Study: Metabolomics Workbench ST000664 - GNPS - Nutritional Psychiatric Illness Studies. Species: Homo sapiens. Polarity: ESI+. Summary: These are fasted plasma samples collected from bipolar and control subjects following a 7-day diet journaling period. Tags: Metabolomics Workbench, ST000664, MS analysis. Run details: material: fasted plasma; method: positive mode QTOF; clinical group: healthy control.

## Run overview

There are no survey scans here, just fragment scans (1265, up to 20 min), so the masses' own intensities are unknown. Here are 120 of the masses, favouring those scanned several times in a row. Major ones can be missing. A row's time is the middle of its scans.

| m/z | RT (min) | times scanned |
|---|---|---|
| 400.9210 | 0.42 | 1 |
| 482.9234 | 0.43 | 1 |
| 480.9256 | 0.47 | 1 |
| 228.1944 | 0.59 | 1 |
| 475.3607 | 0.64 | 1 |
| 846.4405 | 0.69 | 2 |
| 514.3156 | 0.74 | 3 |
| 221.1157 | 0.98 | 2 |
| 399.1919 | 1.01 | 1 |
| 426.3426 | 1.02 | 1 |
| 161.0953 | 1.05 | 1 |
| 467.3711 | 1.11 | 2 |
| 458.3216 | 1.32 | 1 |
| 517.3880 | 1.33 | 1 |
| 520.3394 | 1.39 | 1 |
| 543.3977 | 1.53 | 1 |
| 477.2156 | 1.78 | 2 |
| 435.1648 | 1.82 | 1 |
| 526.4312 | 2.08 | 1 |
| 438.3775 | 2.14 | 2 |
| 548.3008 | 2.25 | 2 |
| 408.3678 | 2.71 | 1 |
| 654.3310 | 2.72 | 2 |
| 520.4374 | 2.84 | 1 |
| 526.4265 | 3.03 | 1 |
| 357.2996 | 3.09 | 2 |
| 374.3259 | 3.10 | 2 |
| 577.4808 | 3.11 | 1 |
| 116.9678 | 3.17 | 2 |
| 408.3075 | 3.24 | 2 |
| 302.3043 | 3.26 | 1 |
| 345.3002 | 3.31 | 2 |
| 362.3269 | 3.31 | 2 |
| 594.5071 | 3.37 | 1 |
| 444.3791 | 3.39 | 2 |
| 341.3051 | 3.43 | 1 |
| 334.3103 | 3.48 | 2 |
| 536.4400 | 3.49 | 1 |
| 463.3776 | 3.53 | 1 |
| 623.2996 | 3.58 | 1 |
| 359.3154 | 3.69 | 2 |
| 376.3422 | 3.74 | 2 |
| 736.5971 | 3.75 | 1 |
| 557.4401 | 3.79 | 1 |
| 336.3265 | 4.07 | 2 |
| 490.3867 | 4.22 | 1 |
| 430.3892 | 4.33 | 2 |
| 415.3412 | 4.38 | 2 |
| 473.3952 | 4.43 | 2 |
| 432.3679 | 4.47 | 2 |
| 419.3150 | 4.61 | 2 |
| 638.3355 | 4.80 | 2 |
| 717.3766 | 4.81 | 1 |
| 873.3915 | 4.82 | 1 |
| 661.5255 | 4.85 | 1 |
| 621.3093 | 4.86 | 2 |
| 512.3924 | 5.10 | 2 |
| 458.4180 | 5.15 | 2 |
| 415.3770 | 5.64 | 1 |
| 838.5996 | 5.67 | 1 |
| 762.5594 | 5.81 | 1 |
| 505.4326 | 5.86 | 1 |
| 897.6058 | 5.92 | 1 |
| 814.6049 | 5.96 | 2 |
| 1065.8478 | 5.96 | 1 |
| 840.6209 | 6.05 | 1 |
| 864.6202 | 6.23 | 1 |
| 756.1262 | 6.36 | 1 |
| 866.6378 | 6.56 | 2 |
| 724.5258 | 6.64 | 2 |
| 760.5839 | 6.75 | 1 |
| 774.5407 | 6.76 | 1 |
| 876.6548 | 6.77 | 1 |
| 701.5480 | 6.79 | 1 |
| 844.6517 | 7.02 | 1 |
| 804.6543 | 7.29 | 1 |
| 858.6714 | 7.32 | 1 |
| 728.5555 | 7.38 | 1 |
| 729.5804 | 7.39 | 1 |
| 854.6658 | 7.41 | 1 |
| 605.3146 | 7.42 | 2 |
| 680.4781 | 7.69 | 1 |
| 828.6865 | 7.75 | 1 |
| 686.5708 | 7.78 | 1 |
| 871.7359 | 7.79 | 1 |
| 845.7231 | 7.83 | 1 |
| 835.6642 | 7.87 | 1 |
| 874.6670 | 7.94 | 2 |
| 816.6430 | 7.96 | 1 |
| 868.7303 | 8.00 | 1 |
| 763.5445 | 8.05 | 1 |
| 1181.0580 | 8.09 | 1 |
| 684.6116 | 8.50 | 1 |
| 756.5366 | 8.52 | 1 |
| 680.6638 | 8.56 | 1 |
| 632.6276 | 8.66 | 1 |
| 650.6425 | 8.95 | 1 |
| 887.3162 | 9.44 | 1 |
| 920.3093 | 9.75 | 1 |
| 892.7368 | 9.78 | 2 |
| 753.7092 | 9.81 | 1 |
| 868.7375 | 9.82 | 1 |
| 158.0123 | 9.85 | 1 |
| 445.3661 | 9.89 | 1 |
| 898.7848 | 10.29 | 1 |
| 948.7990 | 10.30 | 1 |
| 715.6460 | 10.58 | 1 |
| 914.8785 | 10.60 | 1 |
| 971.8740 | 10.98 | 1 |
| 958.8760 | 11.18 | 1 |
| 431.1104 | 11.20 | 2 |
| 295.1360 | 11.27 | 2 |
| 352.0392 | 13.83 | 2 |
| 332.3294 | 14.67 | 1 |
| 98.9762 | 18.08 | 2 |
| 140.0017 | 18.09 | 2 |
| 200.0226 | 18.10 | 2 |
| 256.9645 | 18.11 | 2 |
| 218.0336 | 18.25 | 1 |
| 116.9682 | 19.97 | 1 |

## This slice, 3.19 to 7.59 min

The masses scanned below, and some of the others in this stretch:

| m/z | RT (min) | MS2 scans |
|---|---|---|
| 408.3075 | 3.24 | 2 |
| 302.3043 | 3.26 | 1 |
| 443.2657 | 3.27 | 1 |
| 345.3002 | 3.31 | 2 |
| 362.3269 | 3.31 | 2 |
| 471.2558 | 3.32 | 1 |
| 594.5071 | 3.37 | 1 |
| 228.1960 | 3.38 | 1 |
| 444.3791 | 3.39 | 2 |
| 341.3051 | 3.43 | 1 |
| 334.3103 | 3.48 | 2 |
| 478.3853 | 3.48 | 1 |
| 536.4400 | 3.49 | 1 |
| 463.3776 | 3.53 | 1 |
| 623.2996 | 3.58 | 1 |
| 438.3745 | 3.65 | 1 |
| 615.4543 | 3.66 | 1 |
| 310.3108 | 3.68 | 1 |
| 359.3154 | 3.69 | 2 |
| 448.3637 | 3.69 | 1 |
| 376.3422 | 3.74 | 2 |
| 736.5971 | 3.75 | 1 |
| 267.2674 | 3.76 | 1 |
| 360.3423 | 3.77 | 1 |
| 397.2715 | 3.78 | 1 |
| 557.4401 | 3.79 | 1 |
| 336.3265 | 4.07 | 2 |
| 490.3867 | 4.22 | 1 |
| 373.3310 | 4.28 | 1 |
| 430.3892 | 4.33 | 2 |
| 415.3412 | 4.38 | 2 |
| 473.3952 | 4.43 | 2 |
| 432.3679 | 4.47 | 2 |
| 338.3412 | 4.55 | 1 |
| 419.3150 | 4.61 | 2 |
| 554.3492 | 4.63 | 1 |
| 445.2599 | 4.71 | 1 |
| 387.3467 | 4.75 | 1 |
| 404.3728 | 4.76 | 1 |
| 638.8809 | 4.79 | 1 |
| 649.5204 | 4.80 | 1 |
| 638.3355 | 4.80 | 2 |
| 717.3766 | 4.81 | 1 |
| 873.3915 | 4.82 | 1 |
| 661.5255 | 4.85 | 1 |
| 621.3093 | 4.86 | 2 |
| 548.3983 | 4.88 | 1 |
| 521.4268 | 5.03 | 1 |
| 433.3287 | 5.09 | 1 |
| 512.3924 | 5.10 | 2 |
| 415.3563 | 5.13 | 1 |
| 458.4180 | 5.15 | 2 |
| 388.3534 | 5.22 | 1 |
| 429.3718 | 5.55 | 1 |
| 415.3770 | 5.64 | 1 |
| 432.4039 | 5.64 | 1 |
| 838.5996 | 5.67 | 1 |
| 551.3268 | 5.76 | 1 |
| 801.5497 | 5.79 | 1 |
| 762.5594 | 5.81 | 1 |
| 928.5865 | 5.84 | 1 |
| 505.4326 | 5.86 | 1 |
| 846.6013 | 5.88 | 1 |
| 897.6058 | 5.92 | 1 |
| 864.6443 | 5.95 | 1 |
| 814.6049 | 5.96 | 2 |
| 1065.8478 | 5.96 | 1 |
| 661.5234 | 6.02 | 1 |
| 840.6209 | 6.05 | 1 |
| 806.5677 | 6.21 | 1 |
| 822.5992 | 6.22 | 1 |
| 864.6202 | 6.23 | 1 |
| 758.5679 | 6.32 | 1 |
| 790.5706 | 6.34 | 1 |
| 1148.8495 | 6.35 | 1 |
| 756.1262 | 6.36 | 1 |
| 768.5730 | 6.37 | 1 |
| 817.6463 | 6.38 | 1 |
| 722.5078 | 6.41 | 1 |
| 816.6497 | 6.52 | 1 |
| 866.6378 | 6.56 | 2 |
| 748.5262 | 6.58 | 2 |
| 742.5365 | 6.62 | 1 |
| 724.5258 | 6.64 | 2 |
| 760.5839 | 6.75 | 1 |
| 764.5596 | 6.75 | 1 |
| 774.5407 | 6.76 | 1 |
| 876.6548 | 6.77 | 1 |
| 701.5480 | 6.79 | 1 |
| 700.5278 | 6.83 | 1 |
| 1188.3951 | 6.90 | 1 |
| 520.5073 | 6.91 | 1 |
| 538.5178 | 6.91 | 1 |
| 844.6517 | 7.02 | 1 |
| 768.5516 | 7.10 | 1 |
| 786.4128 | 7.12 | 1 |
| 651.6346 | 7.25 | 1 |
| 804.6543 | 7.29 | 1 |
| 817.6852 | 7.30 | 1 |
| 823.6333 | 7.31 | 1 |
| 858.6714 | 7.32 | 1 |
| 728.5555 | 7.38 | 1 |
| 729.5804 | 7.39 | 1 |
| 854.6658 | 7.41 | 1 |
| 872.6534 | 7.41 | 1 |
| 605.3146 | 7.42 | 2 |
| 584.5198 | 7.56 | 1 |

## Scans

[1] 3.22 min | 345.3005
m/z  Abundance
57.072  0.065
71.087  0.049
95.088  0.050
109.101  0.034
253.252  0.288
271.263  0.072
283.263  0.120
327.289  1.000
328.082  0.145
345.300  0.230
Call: Ion formula C20H41O4+; adduct and structure open.
Annotated peaks:
345.300 = C20H41O4+ (precursor)
327.289 = C20H39O3+
283.263 = C18H35O2+
271.263 = C17H35O2+
253.252 = C17H33O+
71.087 = C5H11+

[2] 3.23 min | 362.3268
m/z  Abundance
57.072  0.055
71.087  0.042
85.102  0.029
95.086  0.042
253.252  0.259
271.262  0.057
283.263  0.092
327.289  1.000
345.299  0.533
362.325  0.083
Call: Likely the lipid MG 17:0 (C20H40O4, [M+NH4]+).
Annotated peaks:
362.325 = C20H44NO4+ (precursor)
345.299 = C20H41O4+
327.289 = C20H39O3+
283.263 = C18H35O2+
271.262 = C17H35O2+
253.252 = C17H33O+
95.086 = C7H11+

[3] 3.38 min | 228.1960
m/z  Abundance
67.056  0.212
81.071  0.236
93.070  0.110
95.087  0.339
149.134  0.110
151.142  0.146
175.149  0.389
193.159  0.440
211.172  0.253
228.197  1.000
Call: Likely formula C13H25NO2 ([M+H]+, ion C13H26NO2+).
Annotated peaks:
228.197 = C13H26NO2+ (precursor)
193.159 = C13H21O+
175.149 = C13H19+
149.134 = C11H17+
95.087 = C7H11+
93.070 = C7H9+
Chance of each structure for C13H25NO2 [M+H]+:
13-aminotridec-8-enoic acid, NCCCCC=CCCCCCCC(=O)O (0.31)
1-(heptan-2-ylamino)cyclopentane-1-carboxylic acid, CCCCCC(C)NC1(C(=O)O)CCCC1 (0.03)
not listed (0.66)

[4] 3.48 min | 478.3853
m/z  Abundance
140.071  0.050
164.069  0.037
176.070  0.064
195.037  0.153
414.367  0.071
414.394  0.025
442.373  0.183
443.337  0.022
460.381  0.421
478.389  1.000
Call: Tentative composition C29H52NO4+. The call may need more than this one scan.
Annotated peaks:
478.389 = C29H52NO4+ (precursor)
460.381 = C29H50NO3+
176.070 = C10H10NO2+
140.071 = C7H10NO2+

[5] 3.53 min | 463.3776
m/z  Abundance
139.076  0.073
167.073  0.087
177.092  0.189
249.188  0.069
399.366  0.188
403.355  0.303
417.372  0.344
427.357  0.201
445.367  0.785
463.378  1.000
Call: Likely formula C29H50O4 ([M+H]+, ion C29H51O4+).
Annotated peaks:
463.378 = C29H51O4+ (precursor)
445.367 = C29H49O3+
427.357 = C29H47O2+
417.372 = C28H49O2+
403.355 = C27H47O2+
399.366 = C28H47O+
177.092 = C11H13O2+
139.076 = C8H11O2+
Chance of each structure for C29H50O4 [M+H]+:
CC1=C(C)C(=O)C2(CCC(C)(O)CCCC(C)CCCC(C)CCCC(C)C)OC2(C)C1=O (0.12)
Alpha-Tocospiro A, CC(=O)C1(O)C(C)=C(C)C(=O)C12CCC(C)(CCCC(C)CCCC(C)CCCC(C)C)O2 (0.11)
CC1=C(CCC(C)(O)CCCC(C)CCCC(C)CCCC(C)C)C(=O)C2(C)OC2(C)C1=O (0.11)
CC(=O)C12OC(C)(CCCC(C)CCCC(C)CCCC(C)C)CCC1(O)C(=O)C(C)=C2C (0.05)
CC1=C2CCC(C)(CCCC(C)CCCC(C)CCCC(C)C)OC23OC3(C)C(C)(O)C1=O (0.03)
not listed (0.58)

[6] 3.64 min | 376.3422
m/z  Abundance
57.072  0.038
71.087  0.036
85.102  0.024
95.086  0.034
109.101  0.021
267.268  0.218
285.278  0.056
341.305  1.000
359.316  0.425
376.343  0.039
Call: Ion formula C21H46NO4+; adduct and structure open.
Annotated peaks:
376.343 = C21H46NO4+ (precursor)
359.316 = C21H43O4+
341.305 = C21H41O3+
285.278 = C18H37O2+
267.268 = C18H35O+

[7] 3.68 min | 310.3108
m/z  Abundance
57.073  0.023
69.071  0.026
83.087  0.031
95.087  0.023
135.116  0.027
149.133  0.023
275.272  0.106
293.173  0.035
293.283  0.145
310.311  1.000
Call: Ion formula C20H40NO+; adduct and structure open.
Annotated peaks:
310.311 = C20H40NO+ (precursor)
293.283 = C20H37O+
275.272 = C20H35+
149.133 = C11H17+
135.116 = C10H15+
83.087 = C6H11+
69.071 = C5H9+

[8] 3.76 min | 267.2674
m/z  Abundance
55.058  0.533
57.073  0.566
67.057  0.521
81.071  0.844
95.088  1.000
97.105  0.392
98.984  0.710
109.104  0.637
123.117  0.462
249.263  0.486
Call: Fragments with one fitting formula: 123.117 C9H15+, 81.071 C6H9+. No confident formula. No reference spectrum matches.

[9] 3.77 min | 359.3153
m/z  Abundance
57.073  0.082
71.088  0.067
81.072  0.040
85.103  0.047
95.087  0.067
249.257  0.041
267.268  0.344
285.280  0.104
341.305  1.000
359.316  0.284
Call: C21H42O4, [M+H]+: MG 18:0 or an isomer (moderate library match). Branching and the place of the chain on the backbone are not determined.
Annotated peaks:
359.316 = C21H43O4+ (precursor)
341.305 = C21H41O3+
285.280 = C18H37O2+
267.268 = C18H35O+
249.257 = C18H33+
95.087 = C7H11+

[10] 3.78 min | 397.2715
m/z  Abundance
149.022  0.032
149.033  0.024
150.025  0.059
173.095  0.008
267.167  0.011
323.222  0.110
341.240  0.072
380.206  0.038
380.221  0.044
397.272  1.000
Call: Tentative composition C21H42KO4+. This ion alone may not settle the call.

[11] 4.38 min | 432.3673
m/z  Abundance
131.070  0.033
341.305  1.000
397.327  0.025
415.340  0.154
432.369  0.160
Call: Likely formula C24H46O5 ([M+NH4]+, ion C24H50NO5+).
Annotated peaks:
432.369 = C24H50NO5+ (precursor)
415.340 = C24H47O5+
341.305 = C21H41O3+

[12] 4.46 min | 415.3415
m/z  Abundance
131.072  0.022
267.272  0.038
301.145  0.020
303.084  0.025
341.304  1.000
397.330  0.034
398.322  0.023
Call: Ion formula C24H47O5+; adduct and structure open. This ion alone may not settle the call.
Annotated peaks:
341.304 = C21H41O3+

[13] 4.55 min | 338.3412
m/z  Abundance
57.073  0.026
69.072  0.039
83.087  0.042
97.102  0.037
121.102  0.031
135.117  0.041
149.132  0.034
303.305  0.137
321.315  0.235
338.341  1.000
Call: C22H43NO, seen as [M+H]+: FA 22:1 amide. Double-bond position and branching are not determined.
Annotated peaks:
338.341 = C22H44NO+ (precursor)
321.315 = C22H41O+
303.305 = C22H39+
149.132 = C11H17+
135.117 = C10H15+
121.102 = C9H13+
97.102 = C7H13+
83.087 = C6H11+

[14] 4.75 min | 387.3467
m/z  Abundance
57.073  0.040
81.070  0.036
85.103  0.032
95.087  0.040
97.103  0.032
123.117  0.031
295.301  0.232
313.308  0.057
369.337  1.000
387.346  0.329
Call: Ion formula C23H47O4+; adduct and structure open. Likely class: Glycerolipids.
Annotated peaks:
387.346 = C23H47O4+ (precursor)
369.337 = C23H45O3+
295.301 = C20H39O+
95.087 = C7H11+

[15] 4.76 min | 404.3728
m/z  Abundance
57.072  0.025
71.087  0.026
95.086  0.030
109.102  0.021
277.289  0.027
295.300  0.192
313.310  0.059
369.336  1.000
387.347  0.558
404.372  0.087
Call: A weak lead: MG 20:0, C23H46O4, [M+NH4]+.
Annotated peaks:
404.372 = C23H50NO4+ (precursor)
387.347 = C23H47O4+
369.336 = C23H45O3+
313.310 = C20H41O2+
295.300 = C20H39O+

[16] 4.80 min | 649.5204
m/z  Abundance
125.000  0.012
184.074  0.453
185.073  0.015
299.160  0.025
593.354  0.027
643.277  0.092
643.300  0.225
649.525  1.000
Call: A weak lead: SM 30:0;O2, C35H73N2O6P, [M+H]+.
Annotated peaks:
649.525 = C35H74N2O6P+ (precursor)
184.074 = C5H15NO4P+

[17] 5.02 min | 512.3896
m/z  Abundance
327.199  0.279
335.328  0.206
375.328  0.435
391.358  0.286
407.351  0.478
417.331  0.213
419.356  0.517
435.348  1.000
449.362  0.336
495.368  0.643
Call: Tentative composition C29H54NO6+.
Annotated peaks:
495.368 = C29H51O6+
449.362 = C28H49O4+
435.348 = C27H47O4+
419.356 = C27H47O3+
407.351 = C26H47O3+
391.358 = C26H47O2+
375.328 = C25H43O2+

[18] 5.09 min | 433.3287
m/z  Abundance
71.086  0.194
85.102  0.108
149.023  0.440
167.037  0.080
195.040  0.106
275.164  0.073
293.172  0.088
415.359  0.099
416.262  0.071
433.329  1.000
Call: Likely formula C27H44O4 ([M+H]+, ion C27H45O4+).
Annotated peaks:
433.329 = C27H45O4+ (precursor)
275.164 = C17H23O3+
149.023 = C8H5O3+
85.102 = C6H13+
71.086 = C5H11+
Chance of each structure for C27H44O4 [M+H]+:
2-O-decyl 1-O-nonyl benzene-1,2-dicarboxylate, CCCCCCCCCCOC(=O)c1ccccc1C(=O)OCCCCCCCCC (0.11)
not listed (0.89)

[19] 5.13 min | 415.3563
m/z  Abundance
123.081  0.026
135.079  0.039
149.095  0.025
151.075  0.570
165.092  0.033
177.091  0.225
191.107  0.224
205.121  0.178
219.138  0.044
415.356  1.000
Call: Ion formula C28H47O2+; adduct and structure open.
Annotated peaks:
415.356 = C28H47O2+ (precursor)
219.138 = C14H19O2+
191.107 = C12H15O2+
177.091 = C11H13O2+
165.092 = C10H13O2+
151.075 = C9H11O2+
123.081 = C8H11O+
Chance of each structure for C28H46O2 [M+H]+:
CC(C)=CCCC(C)CCCC(C)CCCC1(C)CCc2cc(O)c(C)c(C)c2O1 (0.15)
CC(C)=CCCC(C)CCCC(C)CCCC1(C)CCc2c(C)c(O)cc(C)c2O1 (0.07)
not listed (0.78)

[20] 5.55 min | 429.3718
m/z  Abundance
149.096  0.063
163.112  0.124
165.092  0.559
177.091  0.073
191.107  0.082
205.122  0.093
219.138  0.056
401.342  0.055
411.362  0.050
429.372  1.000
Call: Ion formula C29H49O2+; adduct and structure open.
Annotated peaks:
429.372 = C29H49O2+ (precursor)
411.362 = C29H47O+
401.342 = C27H45O2+
219.138 = C14H19O2+
205.122 = C13H17O2+
191.107 = C12H15O2+
177.091 = C11H13O2+
165.092 = C10H13O2+
163.112 = C11H15O+
149.096 = C10H13O+

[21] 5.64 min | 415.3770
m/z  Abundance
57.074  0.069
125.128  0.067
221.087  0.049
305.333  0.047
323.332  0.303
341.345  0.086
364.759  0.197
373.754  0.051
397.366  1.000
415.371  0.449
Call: Ion formula C25H51O4+; adduct and structure open. This ion alone may not settle the call.
Annotated peaks:
397.366 = C25H49O3+
323.332 = C22H43O+

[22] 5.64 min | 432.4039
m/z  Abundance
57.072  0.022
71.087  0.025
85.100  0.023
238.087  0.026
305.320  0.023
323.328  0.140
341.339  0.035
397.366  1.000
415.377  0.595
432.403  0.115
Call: A weak lead: MG 22:0, C25H50O4, [M+NH4]+.
Annotated peaks:
432.403 = C25H54NO4+ (precursor)
415.377 = C25H51O4+
397.366 = C25H49O3+

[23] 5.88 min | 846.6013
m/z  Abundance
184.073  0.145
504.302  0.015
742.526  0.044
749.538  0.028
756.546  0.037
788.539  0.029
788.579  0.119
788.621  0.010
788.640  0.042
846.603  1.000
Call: Tentative composition C49H85NO8P+.
Annotated peaks:
846.603 = C49H85NO8P+ (precursor)
788.579 = C47H81O7P+•
788.539 = C46H77O8P+•
504.302 = C29H45O5P+•
184.073 = C5H15NO4P+

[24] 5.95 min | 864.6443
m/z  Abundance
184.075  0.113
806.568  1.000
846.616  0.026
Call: Tentative composition C50H91NO8P+.
Annotated peaks:
806.568 = C46H81NO8P+
184.075 = C5H15NO4P+

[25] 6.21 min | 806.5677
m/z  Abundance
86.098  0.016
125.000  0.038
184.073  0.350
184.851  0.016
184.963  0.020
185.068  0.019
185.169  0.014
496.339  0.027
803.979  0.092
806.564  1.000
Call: phosphatidylcholine; PC 38:6; C46H80NO8P; [M+H]+.
Annotated peaks:
806.564 = C46H81NO8P+ (precursor)
496.339 = C24H51NO7P+
184.073 = C5H15NO4P+
125.000 = C2H6O4P+

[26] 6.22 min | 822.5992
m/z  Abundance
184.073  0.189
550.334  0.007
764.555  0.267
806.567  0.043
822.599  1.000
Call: Formula only (level 4): ion C47H85NO8P+; adduct uncertain.
Annotated peaks:
822.599 = C47H85NO8P+ (precursor)
806.567 = C46H81NO8P+
184.073 = C5H15NO4P+

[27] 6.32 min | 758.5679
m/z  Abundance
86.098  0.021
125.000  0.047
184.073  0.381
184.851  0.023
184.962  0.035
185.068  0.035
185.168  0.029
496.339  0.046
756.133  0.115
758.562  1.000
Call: Level 3: PC 34:2 | C42H80NO8P | [M+H]+.
Annotated peaks:
758.562 = C42H81NO8P+ (precursor)
496.339 = C24H51NO7P+
184.073 = C5H15NO4P+
125.000 = C2H6O4P+
86.098 = C5H12N+

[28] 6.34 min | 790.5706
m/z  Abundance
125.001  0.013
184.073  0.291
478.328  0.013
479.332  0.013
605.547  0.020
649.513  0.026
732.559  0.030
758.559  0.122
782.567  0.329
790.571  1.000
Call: Level 3: PC O-38:7 | C46H80NO7P | [M+H]+.
Annotated peaks:
790.571 = C46H81NO7P+ (precursor)
478.328 = C24H49NO6P+
184.073 = C5H15NO4P+

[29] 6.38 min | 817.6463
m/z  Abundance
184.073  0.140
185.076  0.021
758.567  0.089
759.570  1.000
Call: Tentative composition C46H91NO8P+. The selected precursor is its M+1 isotope peak.

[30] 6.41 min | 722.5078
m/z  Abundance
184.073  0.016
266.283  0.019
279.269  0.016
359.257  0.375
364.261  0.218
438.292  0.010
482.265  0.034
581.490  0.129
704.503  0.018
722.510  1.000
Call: Likely formula C41H72NO7P ([M+H]+, ion C41H73NO7P+). Likely class: Glycerophospholipids.
Annotated peaks:
722.510 = C41H73NO7P+ (precursor)
704.503 = C41H71NO6P+
482.265 = C25H41NO6P+
364.261 = C18H39NO4P+
359.257 = C23H35O3+
279.269 = C19H35O+
266.283 = C18H36N+
184.073 = C5H15NO4P+

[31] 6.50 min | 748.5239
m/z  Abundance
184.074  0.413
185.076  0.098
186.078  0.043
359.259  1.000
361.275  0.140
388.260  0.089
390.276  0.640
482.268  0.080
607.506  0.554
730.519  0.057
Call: Ion formula C43H75NO7P+; adduct and structure open.
Annotated peaks:
730.519 = C43H73NO6P+
482.268 = C25H41NO6P+
390.276 = C20H41NO4P+
388.260 = C20H39NO4P+
361.275 = C23H37O3+
359.259 = C23H35O3+
184.074 = C5H15NO4P+

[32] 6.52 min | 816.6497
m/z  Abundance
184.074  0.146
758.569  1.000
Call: Likely formula C46H90NO8P ([M+H]+, ion C46H91NO8P+).
Annotated peaks:
758.569 = C42H81NO8P+
184.074 = C5H15NO4P+

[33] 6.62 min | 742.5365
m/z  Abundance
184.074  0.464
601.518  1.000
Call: Ion formula C41H77NO8P+; adduct and structure open.
Annotated peaks:
601.518 = C39H69O4+
184.074 = C5H15NO4P+

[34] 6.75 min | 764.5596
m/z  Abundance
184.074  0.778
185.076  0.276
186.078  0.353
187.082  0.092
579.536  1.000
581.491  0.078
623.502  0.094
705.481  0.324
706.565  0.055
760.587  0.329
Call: Tentative composition C42H80NNaO7P+.
Annotated peaks:
705.481 = C39H71NaO7P+

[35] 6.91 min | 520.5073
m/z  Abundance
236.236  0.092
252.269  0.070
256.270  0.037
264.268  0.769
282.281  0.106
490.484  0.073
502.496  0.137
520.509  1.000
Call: Ion formula C34H66NO2+; adduct and structure open. Likely class: Sphingolipids.
Annotated peaks:
520.509 = C34H66NO2+ (precursor)
502.496 = C34H64NO+
282.281 = C18H36NO+
264.268 = C18H34N+
252.269 = C17H34N+

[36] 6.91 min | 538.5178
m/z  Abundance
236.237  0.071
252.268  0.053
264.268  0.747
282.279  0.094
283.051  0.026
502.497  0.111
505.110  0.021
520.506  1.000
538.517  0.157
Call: Fragments are those of a ceramide. Mass fits Cer 18:1;O2/16:0, C34H67NO3, as [M+H]+. Double-bond positions are not determined.
Annotated peaks:
538.517 = C34H68NO3+ (precursor)
502.497 = C34H64NO+
282.279 = C18H36NO+
264.268 = C18H34N+
252.268 = C17H34N+
236.237 = C16H30N+

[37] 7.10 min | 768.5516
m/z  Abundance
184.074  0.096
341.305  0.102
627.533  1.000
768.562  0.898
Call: Ion formula C43H79NO8P+; adduct and structure open.
Annotated peaks:
768.562 = C43H79NO8P+ (precursor)
627.533 = C41H71O4+
341.305 = C21H41O3+
184.074 = C5H15NO4P+

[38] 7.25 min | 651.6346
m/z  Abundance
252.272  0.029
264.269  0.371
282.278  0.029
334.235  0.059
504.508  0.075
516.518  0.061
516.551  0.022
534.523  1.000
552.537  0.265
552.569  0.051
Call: Lipid Cer 41:2;O2 (C41H79NO3, [M+NH4]+); chains and positions are not fixed.
Annotated peaks:
552.569 = C36H74NO2+
552.537 = C35H70NO3+
534.523 = C35H68NO2+
264.269 = C18H34N+

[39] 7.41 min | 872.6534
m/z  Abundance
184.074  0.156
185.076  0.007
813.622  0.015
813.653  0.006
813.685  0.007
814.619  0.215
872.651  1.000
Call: [M+H]+ of PC O-44:8, C52H90NO7P (rule-based lipid annotation).
Annotated peaks:
872.651 = C52H91NO7P+ (precursor)
814.619 = C49H85NO6P+
813.622 = C50H86O6P+
184.074 = C5H15NO4P+

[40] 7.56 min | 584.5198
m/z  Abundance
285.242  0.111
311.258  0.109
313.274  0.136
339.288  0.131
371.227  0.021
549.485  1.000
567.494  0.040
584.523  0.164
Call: Tentative composition C35H70NO5+. This scan alone may not settle the call.

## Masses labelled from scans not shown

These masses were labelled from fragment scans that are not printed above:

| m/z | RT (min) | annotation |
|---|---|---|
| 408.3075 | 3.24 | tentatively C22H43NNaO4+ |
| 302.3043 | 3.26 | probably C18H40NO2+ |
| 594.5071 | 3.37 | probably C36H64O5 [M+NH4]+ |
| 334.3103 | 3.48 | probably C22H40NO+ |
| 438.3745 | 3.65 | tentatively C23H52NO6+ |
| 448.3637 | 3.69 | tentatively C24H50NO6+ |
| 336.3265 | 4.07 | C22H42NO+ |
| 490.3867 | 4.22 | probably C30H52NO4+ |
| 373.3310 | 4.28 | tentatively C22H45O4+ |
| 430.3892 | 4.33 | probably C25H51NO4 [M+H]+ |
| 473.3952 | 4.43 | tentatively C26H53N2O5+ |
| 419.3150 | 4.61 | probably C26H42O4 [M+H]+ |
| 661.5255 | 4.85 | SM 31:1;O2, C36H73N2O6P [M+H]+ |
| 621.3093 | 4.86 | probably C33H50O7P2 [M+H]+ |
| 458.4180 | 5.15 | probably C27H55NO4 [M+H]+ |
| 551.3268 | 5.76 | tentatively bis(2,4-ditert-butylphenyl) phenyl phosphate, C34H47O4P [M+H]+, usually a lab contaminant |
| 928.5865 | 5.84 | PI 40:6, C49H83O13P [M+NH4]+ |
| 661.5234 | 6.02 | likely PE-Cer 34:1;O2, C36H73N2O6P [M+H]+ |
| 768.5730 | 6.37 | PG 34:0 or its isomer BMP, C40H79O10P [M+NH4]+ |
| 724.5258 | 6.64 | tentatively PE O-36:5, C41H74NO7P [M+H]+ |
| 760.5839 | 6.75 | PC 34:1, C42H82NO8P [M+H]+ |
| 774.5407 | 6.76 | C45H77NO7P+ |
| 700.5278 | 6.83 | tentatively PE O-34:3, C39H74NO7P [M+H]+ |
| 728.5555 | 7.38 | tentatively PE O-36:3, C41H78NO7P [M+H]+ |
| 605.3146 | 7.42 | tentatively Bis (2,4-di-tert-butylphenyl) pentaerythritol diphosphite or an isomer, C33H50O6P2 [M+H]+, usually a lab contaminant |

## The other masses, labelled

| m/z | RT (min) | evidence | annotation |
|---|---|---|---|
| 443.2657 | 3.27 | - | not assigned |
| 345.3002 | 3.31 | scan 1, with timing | probably [M+H]+ of the molecule that gives 362.3269 (likely MG 17:0) |
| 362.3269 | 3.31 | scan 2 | likely MG 17:0, C20H40O4 [M+NH4]+ |
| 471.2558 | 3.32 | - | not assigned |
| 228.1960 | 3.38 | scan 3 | probably C13H25NO2 [M+H]+ |
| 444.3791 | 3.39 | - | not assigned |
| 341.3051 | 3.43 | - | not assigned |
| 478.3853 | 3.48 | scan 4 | tentatively C29H52NO4+ |
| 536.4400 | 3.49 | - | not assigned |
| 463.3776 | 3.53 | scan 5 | probably C29H50O4 [M+H]+ |
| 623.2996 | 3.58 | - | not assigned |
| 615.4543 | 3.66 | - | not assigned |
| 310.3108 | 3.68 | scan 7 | C20H40NO+ |
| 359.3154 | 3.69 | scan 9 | tentatively MG 18:0 or an isomer, C21H42O4 [M+H]+ |
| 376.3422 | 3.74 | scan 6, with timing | probably [M+NH4]+ of the molecule that gives 359.3154 (tentatively MG 18:0 or an isomer) |
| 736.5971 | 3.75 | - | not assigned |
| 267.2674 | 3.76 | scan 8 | not assigned |
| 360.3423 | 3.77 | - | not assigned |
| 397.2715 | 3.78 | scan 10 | tentatively C21H42KO4+ |
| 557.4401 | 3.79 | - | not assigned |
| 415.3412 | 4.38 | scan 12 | probably C24H47O5+ |
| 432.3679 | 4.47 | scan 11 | probably C24H46O5 [M+NH4]+ |
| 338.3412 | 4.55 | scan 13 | putatively FA 22:1 amide, C22H43NO [M+H]+, usually a lab contaminant |
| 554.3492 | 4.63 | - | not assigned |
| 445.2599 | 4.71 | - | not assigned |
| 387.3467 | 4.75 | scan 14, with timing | probably [M+H]+ of the molecule that gives 404.3728 (tentatively MG 20:0) |
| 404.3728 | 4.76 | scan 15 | tentatively MG 20:0, C23H46O4 [M+NH4]+ |
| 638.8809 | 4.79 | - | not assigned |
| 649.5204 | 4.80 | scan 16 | tentatively SM 30:0;O2, C35H73N2O6P [M+H]+ |
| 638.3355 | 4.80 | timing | probably [M+NH4]+ of the molecule that gives 621.3093 (C33H50O7P2) |
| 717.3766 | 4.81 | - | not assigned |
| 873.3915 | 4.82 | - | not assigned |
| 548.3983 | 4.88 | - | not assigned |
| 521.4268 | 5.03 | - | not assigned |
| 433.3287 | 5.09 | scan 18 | probably C27H44O4 [M+H]+ |
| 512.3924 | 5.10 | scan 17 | tentatively C29H54NO6+ |
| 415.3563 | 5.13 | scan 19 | C28H47O2+ |
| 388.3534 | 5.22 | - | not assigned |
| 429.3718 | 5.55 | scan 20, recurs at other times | C29H49O2+ (perhaps background, or a peak's tail) |
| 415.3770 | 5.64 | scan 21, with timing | probably [M+H]+ of the molecule that gives 432.4039 (tentatively MG 22:0) |
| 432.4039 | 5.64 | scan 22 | tentatively MG 22:0, C25H50O4 [M+NH4]+ |
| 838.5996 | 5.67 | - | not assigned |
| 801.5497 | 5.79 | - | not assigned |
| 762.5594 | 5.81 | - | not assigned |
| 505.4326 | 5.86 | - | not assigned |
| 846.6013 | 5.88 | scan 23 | tentatively C49H85NO8P+ |
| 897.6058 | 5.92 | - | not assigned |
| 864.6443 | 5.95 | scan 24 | tentatively C50H91NO8P+ |
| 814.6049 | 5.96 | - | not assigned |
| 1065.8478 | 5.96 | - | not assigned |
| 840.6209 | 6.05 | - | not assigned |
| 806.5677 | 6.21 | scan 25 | PC 38:6, C46H80NO8P [M+H]+ |
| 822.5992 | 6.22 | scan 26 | C47H85NO8P+ |
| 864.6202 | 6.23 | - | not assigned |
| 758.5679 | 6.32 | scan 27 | PC 34:2, C42H80NO8P [M+H]+ |
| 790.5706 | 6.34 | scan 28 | PC O-38:7, C46H80NO7P [M+H]+ |
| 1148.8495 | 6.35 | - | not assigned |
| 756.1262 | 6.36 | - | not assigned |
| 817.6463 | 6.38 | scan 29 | perhaps an isotope peak of C46H91NO8P+ |
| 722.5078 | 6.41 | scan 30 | probably C41H72NO7P [M+H]+ |
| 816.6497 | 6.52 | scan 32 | probably C46H90NO8P [M+H]+ |
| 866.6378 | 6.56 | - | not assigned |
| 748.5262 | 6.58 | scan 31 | C43H75NO7P+ |
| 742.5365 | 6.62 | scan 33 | C41H77NO8P+ |
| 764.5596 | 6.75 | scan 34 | tentatively C42H80NNaO7P+ |
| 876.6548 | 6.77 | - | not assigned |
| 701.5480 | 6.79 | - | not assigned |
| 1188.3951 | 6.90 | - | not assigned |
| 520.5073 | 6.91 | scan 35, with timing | probably [M+H-H2O]+ of the molecule that gives 538.5178 (Cer 18:1;O2/16:0) |
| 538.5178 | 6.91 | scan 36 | Cer 18:1;O2/16:0, C34H67NO3 [M+H]+ |
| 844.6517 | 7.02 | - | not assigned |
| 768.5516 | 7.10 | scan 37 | C43H79NO8P+ |
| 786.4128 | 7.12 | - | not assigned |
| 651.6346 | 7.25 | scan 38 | Cer 41:2;O2, C41H79NO3 [M+NH4]+ |
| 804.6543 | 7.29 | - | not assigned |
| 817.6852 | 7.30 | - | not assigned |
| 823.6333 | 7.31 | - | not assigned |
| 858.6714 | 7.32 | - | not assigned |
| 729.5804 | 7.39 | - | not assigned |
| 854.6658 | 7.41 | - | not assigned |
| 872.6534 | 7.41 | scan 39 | PC O-44:8, C52H90NO7P [M+H]+ |
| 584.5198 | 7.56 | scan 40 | tentatively C35H70NO5+ |

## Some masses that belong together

- At 3.31 min, 2 masses probably come from one molecule, likely MG 17:0 (C20H40O4): 362.3269 [M+NH4]+ and 345.3002 [M+H]+.
- At 3.69 min, 2 masses probably come from one molecule, tentatively MG 18:0 or an isomer (C21H42O4): 359.3154 [M+H]+ and 376.3422 [M+NH4]+.
- At 4.76 min, 2 masses probably come from one molecule, tentatively MG 20:0 (C23H46O4): 404.3728 [M+NH4]+ and 387.3467 [M+H]+.
- At 4.86 min, 2 masses probably come from one molecule, C33H50O7P2: 621.3093 [M+H]+ and 638.3355 [M+NH4]+.
- At 5.64 min, 2 masses probably come from one molecule, tentatively MG 22:0 (C25H50O4): 432.4039 [M+NH4]+ and 415.3770 [M+H]+.
- At 6.91 min, 2 masses probably come from one molecule, Cer 18:1;O2/16:0 (C34H67NO3): 538.5178 [M+H]+ and 520.5073 [M+H-H2O]+.